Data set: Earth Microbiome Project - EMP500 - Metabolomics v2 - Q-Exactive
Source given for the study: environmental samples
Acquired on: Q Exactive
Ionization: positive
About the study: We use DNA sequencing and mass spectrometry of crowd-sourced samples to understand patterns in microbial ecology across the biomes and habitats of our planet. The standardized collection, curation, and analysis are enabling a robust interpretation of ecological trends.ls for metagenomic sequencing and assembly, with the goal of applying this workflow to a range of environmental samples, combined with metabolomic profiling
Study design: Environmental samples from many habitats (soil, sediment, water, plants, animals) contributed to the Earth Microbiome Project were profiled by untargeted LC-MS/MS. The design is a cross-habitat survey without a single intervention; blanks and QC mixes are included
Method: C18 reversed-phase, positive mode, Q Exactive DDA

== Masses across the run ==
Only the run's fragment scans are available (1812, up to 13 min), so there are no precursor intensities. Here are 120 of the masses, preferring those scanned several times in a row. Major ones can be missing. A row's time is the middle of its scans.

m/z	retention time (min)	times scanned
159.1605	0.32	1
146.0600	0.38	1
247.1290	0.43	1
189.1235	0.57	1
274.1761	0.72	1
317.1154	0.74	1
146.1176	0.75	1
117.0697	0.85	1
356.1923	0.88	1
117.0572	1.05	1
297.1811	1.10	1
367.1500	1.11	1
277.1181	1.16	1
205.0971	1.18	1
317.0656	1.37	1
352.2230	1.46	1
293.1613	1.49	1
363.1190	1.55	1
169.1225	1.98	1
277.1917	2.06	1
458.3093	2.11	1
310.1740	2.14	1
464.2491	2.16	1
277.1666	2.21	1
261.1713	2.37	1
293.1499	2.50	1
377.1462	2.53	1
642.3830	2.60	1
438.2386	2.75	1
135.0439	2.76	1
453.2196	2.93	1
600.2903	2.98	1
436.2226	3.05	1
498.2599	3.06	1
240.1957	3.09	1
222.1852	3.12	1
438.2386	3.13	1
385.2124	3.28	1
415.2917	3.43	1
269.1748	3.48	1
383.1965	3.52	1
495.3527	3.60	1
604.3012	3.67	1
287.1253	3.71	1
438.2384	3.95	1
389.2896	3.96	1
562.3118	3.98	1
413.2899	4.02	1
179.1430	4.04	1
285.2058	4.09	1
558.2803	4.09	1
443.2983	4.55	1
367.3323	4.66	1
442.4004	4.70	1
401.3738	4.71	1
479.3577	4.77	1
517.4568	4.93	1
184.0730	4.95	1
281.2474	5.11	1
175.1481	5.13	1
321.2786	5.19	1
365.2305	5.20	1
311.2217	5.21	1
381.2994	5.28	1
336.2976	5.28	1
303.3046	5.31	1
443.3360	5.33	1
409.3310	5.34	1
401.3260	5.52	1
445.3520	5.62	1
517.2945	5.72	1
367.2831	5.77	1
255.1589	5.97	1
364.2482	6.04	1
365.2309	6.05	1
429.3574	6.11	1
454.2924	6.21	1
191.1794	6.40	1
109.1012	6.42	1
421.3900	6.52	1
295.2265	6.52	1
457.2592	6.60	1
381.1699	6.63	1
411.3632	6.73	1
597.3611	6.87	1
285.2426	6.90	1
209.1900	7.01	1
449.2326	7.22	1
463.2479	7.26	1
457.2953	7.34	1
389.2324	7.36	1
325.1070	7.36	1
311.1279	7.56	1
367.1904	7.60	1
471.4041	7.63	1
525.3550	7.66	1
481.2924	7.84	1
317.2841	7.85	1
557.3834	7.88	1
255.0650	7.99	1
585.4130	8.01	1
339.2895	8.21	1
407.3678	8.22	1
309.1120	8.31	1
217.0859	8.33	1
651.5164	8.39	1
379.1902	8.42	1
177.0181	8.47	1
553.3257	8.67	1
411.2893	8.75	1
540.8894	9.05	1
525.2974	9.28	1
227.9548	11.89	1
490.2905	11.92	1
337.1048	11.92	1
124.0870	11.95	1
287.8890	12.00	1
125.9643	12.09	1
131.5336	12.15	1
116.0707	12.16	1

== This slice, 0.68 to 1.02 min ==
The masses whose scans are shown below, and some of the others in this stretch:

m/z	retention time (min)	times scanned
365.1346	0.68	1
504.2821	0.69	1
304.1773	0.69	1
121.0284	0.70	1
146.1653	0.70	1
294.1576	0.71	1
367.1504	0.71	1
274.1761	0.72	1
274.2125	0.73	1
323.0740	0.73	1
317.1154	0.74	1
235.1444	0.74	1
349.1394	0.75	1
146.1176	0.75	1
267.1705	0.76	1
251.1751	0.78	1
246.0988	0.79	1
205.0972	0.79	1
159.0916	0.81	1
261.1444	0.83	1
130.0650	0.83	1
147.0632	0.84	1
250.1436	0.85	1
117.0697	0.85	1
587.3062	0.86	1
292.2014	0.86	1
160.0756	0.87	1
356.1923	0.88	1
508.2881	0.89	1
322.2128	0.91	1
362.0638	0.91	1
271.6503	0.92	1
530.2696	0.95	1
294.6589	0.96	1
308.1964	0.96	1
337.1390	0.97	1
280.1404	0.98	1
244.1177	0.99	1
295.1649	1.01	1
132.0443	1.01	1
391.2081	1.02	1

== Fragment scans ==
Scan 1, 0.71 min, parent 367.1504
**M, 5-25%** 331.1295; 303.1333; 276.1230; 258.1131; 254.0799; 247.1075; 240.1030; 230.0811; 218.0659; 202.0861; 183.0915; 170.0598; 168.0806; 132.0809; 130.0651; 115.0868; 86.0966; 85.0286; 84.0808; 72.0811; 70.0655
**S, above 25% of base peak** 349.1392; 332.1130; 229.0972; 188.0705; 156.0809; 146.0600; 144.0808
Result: Formula C17H22N2O7, ion [M+H]+. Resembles 1-beta-D-Glucopyranosyl-L-tryptophan (NC(Cc1cn(C2OC(CO)C(O)C(O)C2O)c2ccccc12)C(=O)O) but not peak for peak; possibly an isomer.

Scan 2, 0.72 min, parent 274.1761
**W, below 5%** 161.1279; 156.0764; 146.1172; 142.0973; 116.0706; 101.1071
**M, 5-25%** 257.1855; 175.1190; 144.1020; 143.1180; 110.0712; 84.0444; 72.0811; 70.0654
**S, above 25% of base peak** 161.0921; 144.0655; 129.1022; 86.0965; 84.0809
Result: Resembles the [M+H]+ spectrum of Lysyl-Isoleucine (CCC(C)C(NC(=O)C(N)CCCCN)C(=O)O, m/z 260.1969); the precursor differs by +O -H2. Formula C12H23N3O4, [M+H]+. The formula is firmer than the structure.

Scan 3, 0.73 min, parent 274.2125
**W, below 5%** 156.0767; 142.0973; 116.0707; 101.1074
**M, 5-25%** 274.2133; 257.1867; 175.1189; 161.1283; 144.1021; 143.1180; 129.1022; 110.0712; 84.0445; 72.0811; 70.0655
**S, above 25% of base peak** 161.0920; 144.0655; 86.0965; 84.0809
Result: Level 3: related to the [M+H]+ ion of Lysyl-Isoleucine, CCC(C)C(NC(=O)C(N)CCCCN)C(=O)O, with +CH2 (+14.0157 Da). Formula C13H27N3O3, [M+H]+. Likely change: one more CH2 (methylated form or homolog). The scaffold is a hypothesis.

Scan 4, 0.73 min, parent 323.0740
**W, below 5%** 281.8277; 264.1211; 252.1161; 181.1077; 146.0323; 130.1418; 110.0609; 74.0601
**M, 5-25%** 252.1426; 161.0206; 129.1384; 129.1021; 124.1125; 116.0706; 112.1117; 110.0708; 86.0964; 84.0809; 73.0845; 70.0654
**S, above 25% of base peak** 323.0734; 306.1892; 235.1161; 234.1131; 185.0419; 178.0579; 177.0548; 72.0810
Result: Mass differences fit C6H10O5 to 161.0206. Small ions: 129.1021 C6H13N2O+, 86.0964 C5H12N+, 84.0809 C5H10N+, 72.0810 C4H10N+, 70.0654 C4H8N+. Often a marker: 86.0964 (leucine or isoleucine immonium), 84.0809 (lysine or pipecolate immonium), 70.0654 (proline immonium); isomers are possible. Formula: undetermined. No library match.

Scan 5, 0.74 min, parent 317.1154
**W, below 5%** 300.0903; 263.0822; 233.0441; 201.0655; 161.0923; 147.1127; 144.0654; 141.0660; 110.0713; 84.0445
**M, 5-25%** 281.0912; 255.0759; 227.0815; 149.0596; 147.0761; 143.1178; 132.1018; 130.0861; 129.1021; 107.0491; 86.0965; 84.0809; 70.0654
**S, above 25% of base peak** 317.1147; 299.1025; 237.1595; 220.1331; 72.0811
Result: Mass differences fit SO3 to 237.1595. Small ions: 129.1021 C6H13N2O+, 107.0491 C7H7O+, 86.0965 C5H12N+, 84.0809 C5H10N+, 72.0811 C4H10N+. Often a marker: 86.0965 (leucine or isoleucine immonium); isomers are possible. Formula: undetermined. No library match.

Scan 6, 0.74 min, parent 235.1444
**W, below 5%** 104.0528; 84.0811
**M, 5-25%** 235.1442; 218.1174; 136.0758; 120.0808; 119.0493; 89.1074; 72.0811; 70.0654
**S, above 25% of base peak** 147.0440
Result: Tentatively Coumaroyl putrescin, NCCCCNC(=O)C=Cc1ccc(O)cc1 (C13H18N2O2, [M+H]+).
Structure candidates for C13H18N2O2 [M+H]+, most likely first: Coumaroyl putrescin, NCCCCNC(=O)C=Cc1ccc(O)cc1: 0.70; none of these: 0.30

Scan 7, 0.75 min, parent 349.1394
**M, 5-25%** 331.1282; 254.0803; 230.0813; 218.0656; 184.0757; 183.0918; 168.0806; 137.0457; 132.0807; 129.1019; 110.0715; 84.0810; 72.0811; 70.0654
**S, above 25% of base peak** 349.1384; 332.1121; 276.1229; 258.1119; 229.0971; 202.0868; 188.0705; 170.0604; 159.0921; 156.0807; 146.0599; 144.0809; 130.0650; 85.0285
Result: Comes out with scan 1, and the two masses fit one molecule, C17H22N2O7, as [M+H]+ there and [M+H-H2O]+ here. That would make the ion C17H21N2O6+.

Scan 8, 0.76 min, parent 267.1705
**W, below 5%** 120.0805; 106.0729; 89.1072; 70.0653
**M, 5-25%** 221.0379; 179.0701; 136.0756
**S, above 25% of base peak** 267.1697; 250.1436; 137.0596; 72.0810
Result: Mass differences fit NH3 to 250.1436. Likely COc1cc(CCC(=O)NCCCCN)ccc1O (C14H22N2O3, [M+H]+).
Structure candidates for C14H22N2O3 [M+H]+, most likely first: COc1cc(CCC(=O)NCCCCN)ccc1O: 0.75; none of these: 0.25

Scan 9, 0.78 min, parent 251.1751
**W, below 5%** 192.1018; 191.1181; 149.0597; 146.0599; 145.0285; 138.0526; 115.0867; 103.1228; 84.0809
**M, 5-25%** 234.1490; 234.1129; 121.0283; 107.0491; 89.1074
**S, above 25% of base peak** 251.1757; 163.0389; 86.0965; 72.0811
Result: Mass differences fit NH3 to 234.1490. Ion C14H23N2O2+, likely [M+H]+ of C14H22N2O2; structure open.
Structure candidates for C14H22N2O2 [M+H]+, most likely first: NCCCCCNC(=O)CCc1ccc(O)cc1 (in silico): 0.16; none of these: 0.84

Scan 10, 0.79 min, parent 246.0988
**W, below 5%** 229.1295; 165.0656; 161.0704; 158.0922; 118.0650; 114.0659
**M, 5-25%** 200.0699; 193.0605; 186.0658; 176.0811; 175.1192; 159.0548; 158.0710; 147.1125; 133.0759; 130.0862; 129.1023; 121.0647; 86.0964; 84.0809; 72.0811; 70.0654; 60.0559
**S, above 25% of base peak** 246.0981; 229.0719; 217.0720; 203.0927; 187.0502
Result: Mass differences fit NH3 to 229.0719, HNCO to 203.0927. Tentatively N=C1NC(=O)C(=C2CCNC(=O)c3[nH]ccc32)N1 (C11H11N5O2, [M+H]+).
Structure candidates for C11H11N5O2 [M+H]+, most likely first: N=C1NC(=O)C(=C2CCNC(=O)c3[nH]ccc32)N1: 0.55; NC1=NC(=C2CNC(=O)c3[nH]ccc3C2)C(=O)N1: 0.06; none of these: 0.39

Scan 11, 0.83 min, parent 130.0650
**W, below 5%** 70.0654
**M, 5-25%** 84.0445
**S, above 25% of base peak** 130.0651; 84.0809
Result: Ion formula C9H8N+; adduct and structure open. A better scan would help confirm this.

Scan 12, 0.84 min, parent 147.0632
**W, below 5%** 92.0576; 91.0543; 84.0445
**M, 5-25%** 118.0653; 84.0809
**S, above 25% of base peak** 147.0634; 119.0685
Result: Mass differences fit CO to 119.0685. Ion formula probably C9H8NO+. The selected precursor is its M+1 isotope peak.

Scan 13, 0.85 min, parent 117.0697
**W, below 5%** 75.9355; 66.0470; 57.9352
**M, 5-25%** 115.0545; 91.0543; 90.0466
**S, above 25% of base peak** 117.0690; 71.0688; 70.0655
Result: Small ions: 115.0545 C9H7+, 91.0543 C7H7+. Formula: undetermined. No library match.

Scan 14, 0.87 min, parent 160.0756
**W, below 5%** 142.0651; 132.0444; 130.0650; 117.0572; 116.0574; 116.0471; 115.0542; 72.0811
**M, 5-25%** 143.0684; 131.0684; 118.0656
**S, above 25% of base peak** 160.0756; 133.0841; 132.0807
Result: Mass differences fit H2O to 142.0651, CO to 132.0807, C2H2O to 118.0656. Ion C10H10NO+, likely [M+H]+ of C10H9NO; structure open.

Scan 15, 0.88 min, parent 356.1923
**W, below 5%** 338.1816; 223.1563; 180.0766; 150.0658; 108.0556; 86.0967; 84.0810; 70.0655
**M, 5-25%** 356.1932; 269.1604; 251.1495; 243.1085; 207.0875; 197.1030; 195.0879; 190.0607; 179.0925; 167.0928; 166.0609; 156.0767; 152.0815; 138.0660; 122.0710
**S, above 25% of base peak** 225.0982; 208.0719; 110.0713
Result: Ion C15H26N5O5+, likely [M+H]+ of C15H25N5O5; structure open.
Structure candidates for C15H25N5O5 [M+H]+, most likely first: CCC(C)C(NC(=O)C(Cc1cnc[nH]1)NC(=O)C(N)CO)C(=O)O: 0.11; CC(C)CC(NC(=O)C(Cc1cnc[nH]1)NC(=O)C(N)CO)C(=O)O: 0.04; none of these: 0.85

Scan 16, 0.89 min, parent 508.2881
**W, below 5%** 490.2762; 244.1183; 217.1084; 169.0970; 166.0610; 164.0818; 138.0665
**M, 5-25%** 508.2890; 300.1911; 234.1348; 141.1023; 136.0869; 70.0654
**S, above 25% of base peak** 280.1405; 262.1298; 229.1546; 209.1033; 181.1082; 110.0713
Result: Ion formula probably C23H38N7O6+. Another ion of the same compound would help confirm this.

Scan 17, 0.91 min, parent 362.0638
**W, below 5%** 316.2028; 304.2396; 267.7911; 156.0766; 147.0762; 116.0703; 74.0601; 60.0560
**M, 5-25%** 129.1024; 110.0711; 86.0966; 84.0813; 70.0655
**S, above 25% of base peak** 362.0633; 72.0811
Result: Small ions: 129.1024 C6H13N2O+, 110.0711 C5H8N3+, 84.0813 C5H10N+, 72.0811 C4H10N+, 70.0655 C4H8N+. Often a marker: 110.0711 (histidine immonium), 84.0813 (lysine or pipecolate immonium), 70.0655 (proline immonium); isomers are possible. Formula: undetermined. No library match.

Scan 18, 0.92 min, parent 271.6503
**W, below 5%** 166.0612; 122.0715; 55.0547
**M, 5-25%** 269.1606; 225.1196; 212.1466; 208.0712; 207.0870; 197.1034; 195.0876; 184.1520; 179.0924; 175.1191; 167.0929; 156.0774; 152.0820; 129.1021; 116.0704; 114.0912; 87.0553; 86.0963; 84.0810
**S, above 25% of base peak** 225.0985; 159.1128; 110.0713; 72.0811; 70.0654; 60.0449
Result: Small ions: 70.0654 C4H8N+, 60.0449 C2H6NO+. Often a marker: 70.0654 (proline immonium); isomers are possible. Formula: undetermined. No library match.

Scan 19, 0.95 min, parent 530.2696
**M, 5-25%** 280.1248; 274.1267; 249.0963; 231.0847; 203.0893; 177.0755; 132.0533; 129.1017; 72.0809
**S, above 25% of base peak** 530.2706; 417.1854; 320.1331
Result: Ion formula probably C23H37N7NaO6+.
Structure candidates for C23H37N7O6 [M+Na]+, most likely first: CCC(C)C(N)C(=O)N1CCCC1C(=O)NC(C)C(=O)NC(Cc1cnc[nH]1)C(=O)NC(C)C(=O)O (in silico): 0.12; none of these: 0.88

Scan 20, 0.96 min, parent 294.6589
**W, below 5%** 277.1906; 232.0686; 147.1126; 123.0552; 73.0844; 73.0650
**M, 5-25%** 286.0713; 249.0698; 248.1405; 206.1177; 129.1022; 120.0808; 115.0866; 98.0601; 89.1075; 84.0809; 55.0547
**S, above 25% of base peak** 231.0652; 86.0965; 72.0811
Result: Small ions: 89.1075 C4H13N2+, 86.0965 C5H12N+, 84.0809 C5H10N+, 72.0811 C4H10N+, 55.0547 C4H7+. Often a marker: 86.0965 (leucine or isoleucine immonium); isomers are possible. Formula: undetermined. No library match.

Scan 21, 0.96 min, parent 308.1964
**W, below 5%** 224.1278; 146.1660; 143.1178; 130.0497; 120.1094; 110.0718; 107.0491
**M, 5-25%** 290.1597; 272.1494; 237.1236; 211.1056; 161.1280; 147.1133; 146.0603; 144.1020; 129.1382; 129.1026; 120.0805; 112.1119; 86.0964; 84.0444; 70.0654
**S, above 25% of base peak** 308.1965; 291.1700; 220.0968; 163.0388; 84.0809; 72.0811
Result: Mass differences fit NH3 to 291.1700. Tentatively N-caffeoylspermidine, NCCCCNCCCNC(=O)C=Cc1ccc(O)c(O)c1 or a related isomer (C16H25N3O3, [M+H]+).
Structure candidates for C16H25N3O3 [M+H]+, most likely first: N-caffeoylspermidine, NCCCCNCCCNC(=O)C=Cc1ccc(O)c(O)c1: 0.31; NCCCNCCCCNC(=O)C=Cc1ccc(O)c(O)c1 (in silico): 0.04; none of these: 0.65

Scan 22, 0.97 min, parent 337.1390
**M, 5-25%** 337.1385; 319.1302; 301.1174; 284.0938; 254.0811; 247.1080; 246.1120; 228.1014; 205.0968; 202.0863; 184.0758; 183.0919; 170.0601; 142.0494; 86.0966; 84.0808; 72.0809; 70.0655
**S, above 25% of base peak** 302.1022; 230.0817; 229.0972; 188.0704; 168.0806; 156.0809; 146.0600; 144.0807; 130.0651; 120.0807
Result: Ion C16H21N2O6+, likely [M+H]+ of C16H20N2O6; structure open.
Structure candidates for C16H20N2O6 [M+H]+, most likely first: NC(Cc1cn(C2OC(CO)C(O)C2O)c2ccccc12)C(=O)O (in silico): 0.05; NC(Cc1c(C2OCC(O)C(O)C2O)[nH]c2ccccc12)C(=O)O: 0.04; NC(Cc1c(C2OC(CO)C(O)C2O)[nH]c2ccccc12)C(=O)O (in silico): 0.03; NC(Cc1cn(C2OCC(O)C(O)C2O)c2ccccc12)C(=O)O: 0.03; none of these: 0.85

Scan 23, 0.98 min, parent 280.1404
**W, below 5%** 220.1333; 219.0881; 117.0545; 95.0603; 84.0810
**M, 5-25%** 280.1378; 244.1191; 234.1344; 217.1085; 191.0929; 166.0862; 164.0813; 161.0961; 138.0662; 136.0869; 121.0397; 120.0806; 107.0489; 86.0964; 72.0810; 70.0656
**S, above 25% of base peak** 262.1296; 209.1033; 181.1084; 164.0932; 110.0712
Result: Level 4: C12H17N5O3 | [M+H]+.

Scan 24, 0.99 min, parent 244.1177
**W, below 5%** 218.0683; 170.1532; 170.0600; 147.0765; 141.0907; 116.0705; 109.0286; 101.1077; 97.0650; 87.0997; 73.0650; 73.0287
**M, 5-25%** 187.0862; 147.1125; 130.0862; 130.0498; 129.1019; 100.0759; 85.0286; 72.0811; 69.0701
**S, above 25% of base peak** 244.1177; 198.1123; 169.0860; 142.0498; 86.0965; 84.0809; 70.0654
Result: Ion C11H18NO5+, likely [M+H]+ of C11H17NO5; structure open. Likely class: Carboxylic acids and derivatives.

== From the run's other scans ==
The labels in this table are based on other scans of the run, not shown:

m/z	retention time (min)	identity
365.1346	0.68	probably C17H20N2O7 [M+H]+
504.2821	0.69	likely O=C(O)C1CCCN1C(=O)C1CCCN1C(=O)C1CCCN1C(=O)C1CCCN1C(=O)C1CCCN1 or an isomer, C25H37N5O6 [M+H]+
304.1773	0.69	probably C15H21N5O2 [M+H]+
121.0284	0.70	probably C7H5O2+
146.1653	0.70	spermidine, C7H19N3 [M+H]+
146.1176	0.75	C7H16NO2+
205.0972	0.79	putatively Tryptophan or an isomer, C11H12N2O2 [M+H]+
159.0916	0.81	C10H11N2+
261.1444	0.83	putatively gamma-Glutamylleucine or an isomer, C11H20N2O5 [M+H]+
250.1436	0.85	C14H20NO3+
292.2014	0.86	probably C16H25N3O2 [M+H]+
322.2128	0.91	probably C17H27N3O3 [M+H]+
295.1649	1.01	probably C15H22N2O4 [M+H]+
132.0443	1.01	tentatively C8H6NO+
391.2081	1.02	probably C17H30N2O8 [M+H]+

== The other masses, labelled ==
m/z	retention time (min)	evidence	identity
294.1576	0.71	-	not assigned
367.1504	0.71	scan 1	tentatively 1-beta-D-Glucopyranosyl-L-tryptophan or an isomer, C17H22N2O7 [M+H]+
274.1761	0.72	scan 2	probably C12H23N3O4 [M+H]+
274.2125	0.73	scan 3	probably C13H27N3O3 [M+H]+
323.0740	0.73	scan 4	not assigned
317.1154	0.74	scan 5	not assigned
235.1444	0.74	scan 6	tentatively Coumaroyl putrescin, C13H18N2O2 [M+H]+
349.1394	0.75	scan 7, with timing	probably [M+H-H2O]+ of the molecule that gives 367.1504 (tentatively 1-beta-D-Glucopyranosyl-L-tryptophan or an isomer)
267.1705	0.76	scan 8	likely COc1cc(CCC(=O)NCCCCN)ccc1O, C14H22N2O3 [M+H]+
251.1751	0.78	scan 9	probably C14H22N2O2 [M+H]+
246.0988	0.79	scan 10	tentatively N=C1NC(=O)C(=C2CCNC(=O)c3[nH]ccc32)N1, C11H11N5O2 [M+H]+
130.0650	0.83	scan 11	probably C9H8N+
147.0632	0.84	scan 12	perhaps an isotope peak of C9H8NO+
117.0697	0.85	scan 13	not assigned
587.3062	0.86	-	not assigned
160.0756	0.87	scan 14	probably C10H9NO [M+H]+
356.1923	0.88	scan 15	probably C15H25N5O5 [M+H]+
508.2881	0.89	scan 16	tentatively C23H38N7O6+
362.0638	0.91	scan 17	not assigned
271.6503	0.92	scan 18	not assigned
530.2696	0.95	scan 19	tentatively C23H37N7NaO6+
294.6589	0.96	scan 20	not assigned
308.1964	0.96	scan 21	tentatively N-caffeoylspermidine or an isomer, C16H25N3O3 [M+H]+
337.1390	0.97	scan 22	probably C16H20N2O6 [M+H]+
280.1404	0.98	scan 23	probably C12H17N5O3 [M+H]+
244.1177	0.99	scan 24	probably C11H17NO5 [M+H]+

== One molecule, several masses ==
- At 0.71 min, 2 masses probably come from one molecule, tentatively 1-beta-D-Glucopyranosyl-L-tryptophan or an isomer (C17H22N2O7): 367.1504 [M+H]+ and 349.1394 [M+H-H2O]+.